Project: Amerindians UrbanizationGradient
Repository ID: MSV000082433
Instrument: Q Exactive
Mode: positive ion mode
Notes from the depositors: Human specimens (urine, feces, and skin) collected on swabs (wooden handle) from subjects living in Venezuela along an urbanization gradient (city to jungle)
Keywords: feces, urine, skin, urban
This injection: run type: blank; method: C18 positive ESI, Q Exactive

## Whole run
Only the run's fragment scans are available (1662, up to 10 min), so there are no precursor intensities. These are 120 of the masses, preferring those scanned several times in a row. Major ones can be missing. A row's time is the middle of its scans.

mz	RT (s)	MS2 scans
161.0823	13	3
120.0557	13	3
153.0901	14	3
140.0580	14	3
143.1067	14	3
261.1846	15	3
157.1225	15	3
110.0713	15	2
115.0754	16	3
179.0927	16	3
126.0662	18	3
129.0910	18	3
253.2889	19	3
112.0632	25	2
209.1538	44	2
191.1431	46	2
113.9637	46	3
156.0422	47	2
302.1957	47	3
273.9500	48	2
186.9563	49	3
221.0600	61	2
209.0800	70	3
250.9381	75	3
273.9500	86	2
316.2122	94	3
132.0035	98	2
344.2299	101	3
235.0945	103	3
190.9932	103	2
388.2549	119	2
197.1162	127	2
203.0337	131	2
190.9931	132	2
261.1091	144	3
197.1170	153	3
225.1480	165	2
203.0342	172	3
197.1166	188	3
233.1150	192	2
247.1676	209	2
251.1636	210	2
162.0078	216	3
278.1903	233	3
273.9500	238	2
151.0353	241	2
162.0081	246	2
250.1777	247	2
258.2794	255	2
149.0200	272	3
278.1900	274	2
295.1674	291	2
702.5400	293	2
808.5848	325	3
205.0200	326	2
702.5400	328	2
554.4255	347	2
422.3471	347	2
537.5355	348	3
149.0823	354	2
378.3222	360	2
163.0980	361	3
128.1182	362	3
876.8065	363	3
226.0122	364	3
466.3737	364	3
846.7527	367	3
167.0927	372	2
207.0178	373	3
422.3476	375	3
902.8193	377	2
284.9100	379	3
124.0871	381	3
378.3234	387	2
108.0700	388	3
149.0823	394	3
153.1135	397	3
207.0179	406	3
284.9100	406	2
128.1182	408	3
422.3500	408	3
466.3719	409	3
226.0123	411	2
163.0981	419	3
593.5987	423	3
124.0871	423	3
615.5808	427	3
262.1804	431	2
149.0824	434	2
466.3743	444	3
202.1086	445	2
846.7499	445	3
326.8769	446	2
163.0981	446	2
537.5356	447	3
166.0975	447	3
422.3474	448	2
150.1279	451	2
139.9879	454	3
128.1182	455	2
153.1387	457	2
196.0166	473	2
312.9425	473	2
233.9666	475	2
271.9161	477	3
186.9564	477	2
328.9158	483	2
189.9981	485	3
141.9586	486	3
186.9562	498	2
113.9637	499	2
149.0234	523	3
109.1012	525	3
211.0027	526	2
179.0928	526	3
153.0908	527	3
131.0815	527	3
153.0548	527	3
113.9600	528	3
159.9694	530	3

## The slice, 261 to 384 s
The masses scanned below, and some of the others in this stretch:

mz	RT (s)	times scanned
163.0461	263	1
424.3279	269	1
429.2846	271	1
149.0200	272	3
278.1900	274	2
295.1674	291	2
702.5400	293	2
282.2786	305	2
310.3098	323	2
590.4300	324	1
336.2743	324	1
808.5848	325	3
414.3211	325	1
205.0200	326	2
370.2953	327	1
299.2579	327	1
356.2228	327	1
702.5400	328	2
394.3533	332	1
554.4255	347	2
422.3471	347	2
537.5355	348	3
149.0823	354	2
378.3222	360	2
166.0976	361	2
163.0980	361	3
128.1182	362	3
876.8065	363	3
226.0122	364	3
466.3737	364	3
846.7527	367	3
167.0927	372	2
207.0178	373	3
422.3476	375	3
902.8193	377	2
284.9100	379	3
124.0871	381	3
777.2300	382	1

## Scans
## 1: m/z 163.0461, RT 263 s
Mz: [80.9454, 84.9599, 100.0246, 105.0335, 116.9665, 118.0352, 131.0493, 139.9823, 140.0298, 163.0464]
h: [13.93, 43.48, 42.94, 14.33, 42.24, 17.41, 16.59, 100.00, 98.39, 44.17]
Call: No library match. No formula scored well.

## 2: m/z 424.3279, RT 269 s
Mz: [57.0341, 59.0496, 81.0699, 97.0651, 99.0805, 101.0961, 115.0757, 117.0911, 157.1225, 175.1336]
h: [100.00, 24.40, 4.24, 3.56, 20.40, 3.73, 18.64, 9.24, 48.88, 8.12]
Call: [M+NH4]+ of C21H42O7; best candidate, uncertain: C=CCOCC(C)OCC(C)OCC(C)OCC(C)OCC(C)OCC(C)O. Likely class: Organooxygen compounds.
Annotated peaks:
- 175.1336: C9H19O3+
- 157.1225: C9H17O2+
- 117.0911: C6H13O2+
- 115.0757: C6H11O2+
- 99.0805: C6H11O+
- 81.0699: C6H9+
- 59.0496: C3H7O+
- 57.0341: C3H5O+
Possible structures for C21H42O7 [M+NH4]+ (probability):
- C=CCOCC(C)OCC(C)OCC(C)OCC(C)OCC(C)OCC(C)O 61%
- C=CCOC(C)COC(C)COC(C)COC(C)COC(C)COC(C)CO (in silico) 3%
- other 36%

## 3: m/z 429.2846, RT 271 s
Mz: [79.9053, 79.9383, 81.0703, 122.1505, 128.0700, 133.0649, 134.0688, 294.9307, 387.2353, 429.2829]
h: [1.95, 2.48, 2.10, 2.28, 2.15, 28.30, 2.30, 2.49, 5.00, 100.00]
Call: Appears at about the same time as scan 2, and the two masses fit one molecule, C21H42O7, as [M+NH4]+ there and [M+Na]+ here. So this ion is probably C21H42NaO7+.
Annotated peaks:
- 429.2829: C21H42NaO7+ precursor
- 387.2353: C18H36NaO7+
- 133.0649: C9H9O+
- 81.0703: C6H9+

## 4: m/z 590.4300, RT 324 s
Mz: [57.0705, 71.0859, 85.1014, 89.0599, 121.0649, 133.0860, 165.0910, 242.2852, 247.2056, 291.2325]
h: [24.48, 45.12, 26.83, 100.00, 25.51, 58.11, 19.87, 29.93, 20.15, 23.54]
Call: Ion formula C31H60NO9+; adduct and structure open. Likely class: Phenol ethers.
Annotated peaks:
- 291.2325: C19H31O2+
- 247.2056: C17H27O+
- 242.2852: C16H36N+
- 165.0910: C10H13O2+
- 121.0649: C8H9O+
- 85.1014: C6H13+
- 71.0859: C5H11+
- 57.0705: C4H9+

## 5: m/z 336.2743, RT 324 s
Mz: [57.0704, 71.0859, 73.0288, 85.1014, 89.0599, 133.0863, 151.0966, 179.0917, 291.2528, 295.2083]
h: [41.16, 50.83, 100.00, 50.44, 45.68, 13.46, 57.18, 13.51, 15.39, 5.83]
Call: C17H38NO5+; most likely C17H34O5 as [M+NH4]+. No structure assigned.
Annotated peaks:
- 291.2528: C16H35O4+
- 179.0917: C7H15O5+
- 151.0966: C6H15O4+
- 85.1014: C6H13+
- 73.0288: C3H5O2+
- 71.0859: C5H11+
- 57.0704: C4H9+
Possible structures for C17H34O5 [M+NH4]+ (probability):
- CCCCCCCCCCOCCOCCOCCOC=O (in silico) 19%
- other 81%

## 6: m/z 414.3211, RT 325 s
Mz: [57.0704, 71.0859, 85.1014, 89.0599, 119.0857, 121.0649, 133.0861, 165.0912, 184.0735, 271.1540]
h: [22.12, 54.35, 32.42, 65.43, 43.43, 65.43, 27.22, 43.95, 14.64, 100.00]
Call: Ion formula C23H44NO5+; adduct and structure open.
Annotated peaks:
- 271.1540: C14H23O5+
- 165.0912: C10H13O2+
- 121.0649: C8H9O+
- 119.0857: C9H11+
- 85.1014: C6H13+
- 71.0859: C5H11+
- 57.0704: C4H9+

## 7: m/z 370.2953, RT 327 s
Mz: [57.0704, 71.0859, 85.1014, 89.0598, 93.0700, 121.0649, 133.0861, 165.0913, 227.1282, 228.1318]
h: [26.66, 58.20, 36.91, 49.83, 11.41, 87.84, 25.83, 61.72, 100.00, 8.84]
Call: C21H40NO4+; most likely C21H36O4 as [M+NH4]+. No structure assigned. Likely class: Phenol ethers.
Annotated peaks:
- 227.1282: C12H19O4+
- 165.0913: C10H13O2+
- 121.0649: C8H9O+
- 93.0700: C7H9+
- 85.1014: C6H13+
- 71.0859: C5H11+
- 57.0704: C4H9+

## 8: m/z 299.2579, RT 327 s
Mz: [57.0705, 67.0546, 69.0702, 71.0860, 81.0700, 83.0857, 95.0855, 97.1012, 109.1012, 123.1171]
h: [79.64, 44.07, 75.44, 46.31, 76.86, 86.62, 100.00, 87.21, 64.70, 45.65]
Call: Ion formula C18H35O3+; adduct and structure open.
Annotated peaks:
- 123.1171: C9H15+
- 109.1012: C8H13+
- 97.1012: C7H13+
- 95.0855: C7H11+
- 83.0857: C6H11+
- 81.0700: C6H9+
- 71.0860: C5H11+
- 69.0702: C5H9+
- 67.0546: C5H7+
- 57.0705: C4H9+

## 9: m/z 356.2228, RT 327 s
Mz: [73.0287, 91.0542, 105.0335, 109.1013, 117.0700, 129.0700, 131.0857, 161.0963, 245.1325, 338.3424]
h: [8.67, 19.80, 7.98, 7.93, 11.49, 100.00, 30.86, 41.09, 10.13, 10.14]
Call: C22H30NO3+; most likely C22H26O3 as [M+NH4]+. No structure assigned.
Annotated peaks:
- 245.1325: C19H17+
- 161.0963: C11H13O+
- 131.0857: C10H11+
- 129.0700: C10H9+
- 117.0700: C9H9+
- 109.1013: C8H13+
- 105.0335: C7H5O+
- 91.0542: C7H7+
- 73.0287: C3H5O2+

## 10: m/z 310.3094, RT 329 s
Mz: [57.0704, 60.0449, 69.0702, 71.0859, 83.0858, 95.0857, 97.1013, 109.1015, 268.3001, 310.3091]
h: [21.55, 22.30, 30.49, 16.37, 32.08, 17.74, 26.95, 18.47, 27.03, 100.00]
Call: Best ion formula, uncertain: C20H40NO+.
Annotated peaks:
- 310.3091: C20H40NO+ precursor
- 268.3001: C18H38N+
- 109.1015: C8H13+
- 97.1013: C7H13+
- 95.0857: C7H11+
- 83.0858: C6H11+
- 71.0859: C5H11+
- 69.0702: C5H9+
- 60.0449: C2H6NO+
- 57.0704: C4H9+

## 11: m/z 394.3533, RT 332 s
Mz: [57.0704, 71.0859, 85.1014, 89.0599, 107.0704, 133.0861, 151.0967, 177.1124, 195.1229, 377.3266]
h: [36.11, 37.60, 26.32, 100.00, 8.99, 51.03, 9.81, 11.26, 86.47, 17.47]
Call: C21H48NO5+; most likely C21H44O5 as [M+NH4]+. No structure assigned. Likely class: Organooxygen compounds.
Annotated peaks:
- 377.3266: C21H45O5+
- 195.1229: C8H19O5+
- 151.0967: C6H15O4+
- 107.0704: C4H11O3+
- 85.1014: C6H13+
- 71.0859: C5H11+
- 57.0704: C4H9+

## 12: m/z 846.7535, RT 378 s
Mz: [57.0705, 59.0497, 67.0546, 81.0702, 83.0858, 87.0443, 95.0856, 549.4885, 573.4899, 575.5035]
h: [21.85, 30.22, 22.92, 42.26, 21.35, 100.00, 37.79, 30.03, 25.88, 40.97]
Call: Lipid: TG 50:3 (C53H96O6, [M+NH4]+).
Annotated peaks:
- 575.5035: C37H67O4+
- 573.4899: C37H65O4+
- 549.4885: C35H65O4+
- 95.0856: C7H11+
- 87.0443: C4H7O2+
- 83.0858: C6H11+
- 81.0702: C6H9+
- 67.0546: C5H7+
- 59.0497: C3H7O+
- 57.0705: C4H9+

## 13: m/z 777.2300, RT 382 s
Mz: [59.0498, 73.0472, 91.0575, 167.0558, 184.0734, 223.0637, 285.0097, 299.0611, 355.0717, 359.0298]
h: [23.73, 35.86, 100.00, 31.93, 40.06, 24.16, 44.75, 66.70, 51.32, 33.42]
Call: Likely siloxane background ion.

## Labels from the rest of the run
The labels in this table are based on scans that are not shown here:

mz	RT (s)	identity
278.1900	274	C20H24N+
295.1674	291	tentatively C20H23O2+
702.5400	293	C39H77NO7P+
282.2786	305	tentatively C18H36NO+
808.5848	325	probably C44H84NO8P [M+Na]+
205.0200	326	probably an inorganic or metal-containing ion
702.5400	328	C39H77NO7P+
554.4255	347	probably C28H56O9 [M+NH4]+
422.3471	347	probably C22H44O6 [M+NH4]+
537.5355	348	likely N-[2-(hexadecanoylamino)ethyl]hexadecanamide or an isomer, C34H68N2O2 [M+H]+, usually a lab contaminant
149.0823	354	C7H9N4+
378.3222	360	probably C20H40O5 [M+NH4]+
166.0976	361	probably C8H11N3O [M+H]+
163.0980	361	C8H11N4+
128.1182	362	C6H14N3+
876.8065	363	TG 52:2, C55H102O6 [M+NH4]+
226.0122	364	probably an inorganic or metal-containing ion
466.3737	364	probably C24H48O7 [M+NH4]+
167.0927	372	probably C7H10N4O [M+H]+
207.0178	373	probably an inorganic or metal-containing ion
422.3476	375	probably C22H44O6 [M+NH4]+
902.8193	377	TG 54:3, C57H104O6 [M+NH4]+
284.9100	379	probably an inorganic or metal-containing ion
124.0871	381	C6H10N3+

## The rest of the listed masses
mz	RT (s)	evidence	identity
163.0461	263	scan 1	unlabelled
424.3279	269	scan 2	tentatively C=CCOCC(C)OCC(C)OCC(C)OCC(C)OCC(C)OCC(C)O, C21H42O7 [M+NH4]+, usually a lab contaminant
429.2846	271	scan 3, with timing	probably [M+Na]+ of the molecule that gives 424.3279 (tentatively C=CCOCC(C)OCC(C)OCC(C)OCC(C)OCC(C)OCC(C)O), usually a lab contaminant
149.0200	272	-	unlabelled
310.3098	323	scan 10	tentatively C20H40NO+
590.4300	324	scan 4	C31H60NO9+, in a PEG-type series, so probably a contaminant
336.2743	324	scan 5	probably C17H34O5 [M+NH4]+, in a PEG-type series, so probably a contaminant
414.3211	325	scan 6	C23H44NO5+, in a PEG-type series, so probably a contaminant
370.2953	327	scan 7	probably C21H36O4 [M+NH4]+, in a PEG-type series, so probably a contaminant
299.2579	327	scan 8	C18H35O3+
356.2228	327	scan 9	probably C22H26O3 [M+NH4]+
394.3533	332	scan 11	probably C21H44O5 [M+NH4]+, in a PEG-type series, so probably a contaminant
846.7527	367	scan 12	TG 50:3, C53H96O6 [M+NH4]+
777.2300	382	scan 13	probably a siloxane background ion

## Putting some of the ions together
- At 269 s, 2 masses probably come from one molecule, tentatively C=CCOCC(C)OCC(C)OCC(C)OCC(C)OCC(C)OCC(C)O (C21H42O7), usually a lab contaminant: 424.3279 [M+NH4]+ and 429.2846 [M+Na]+.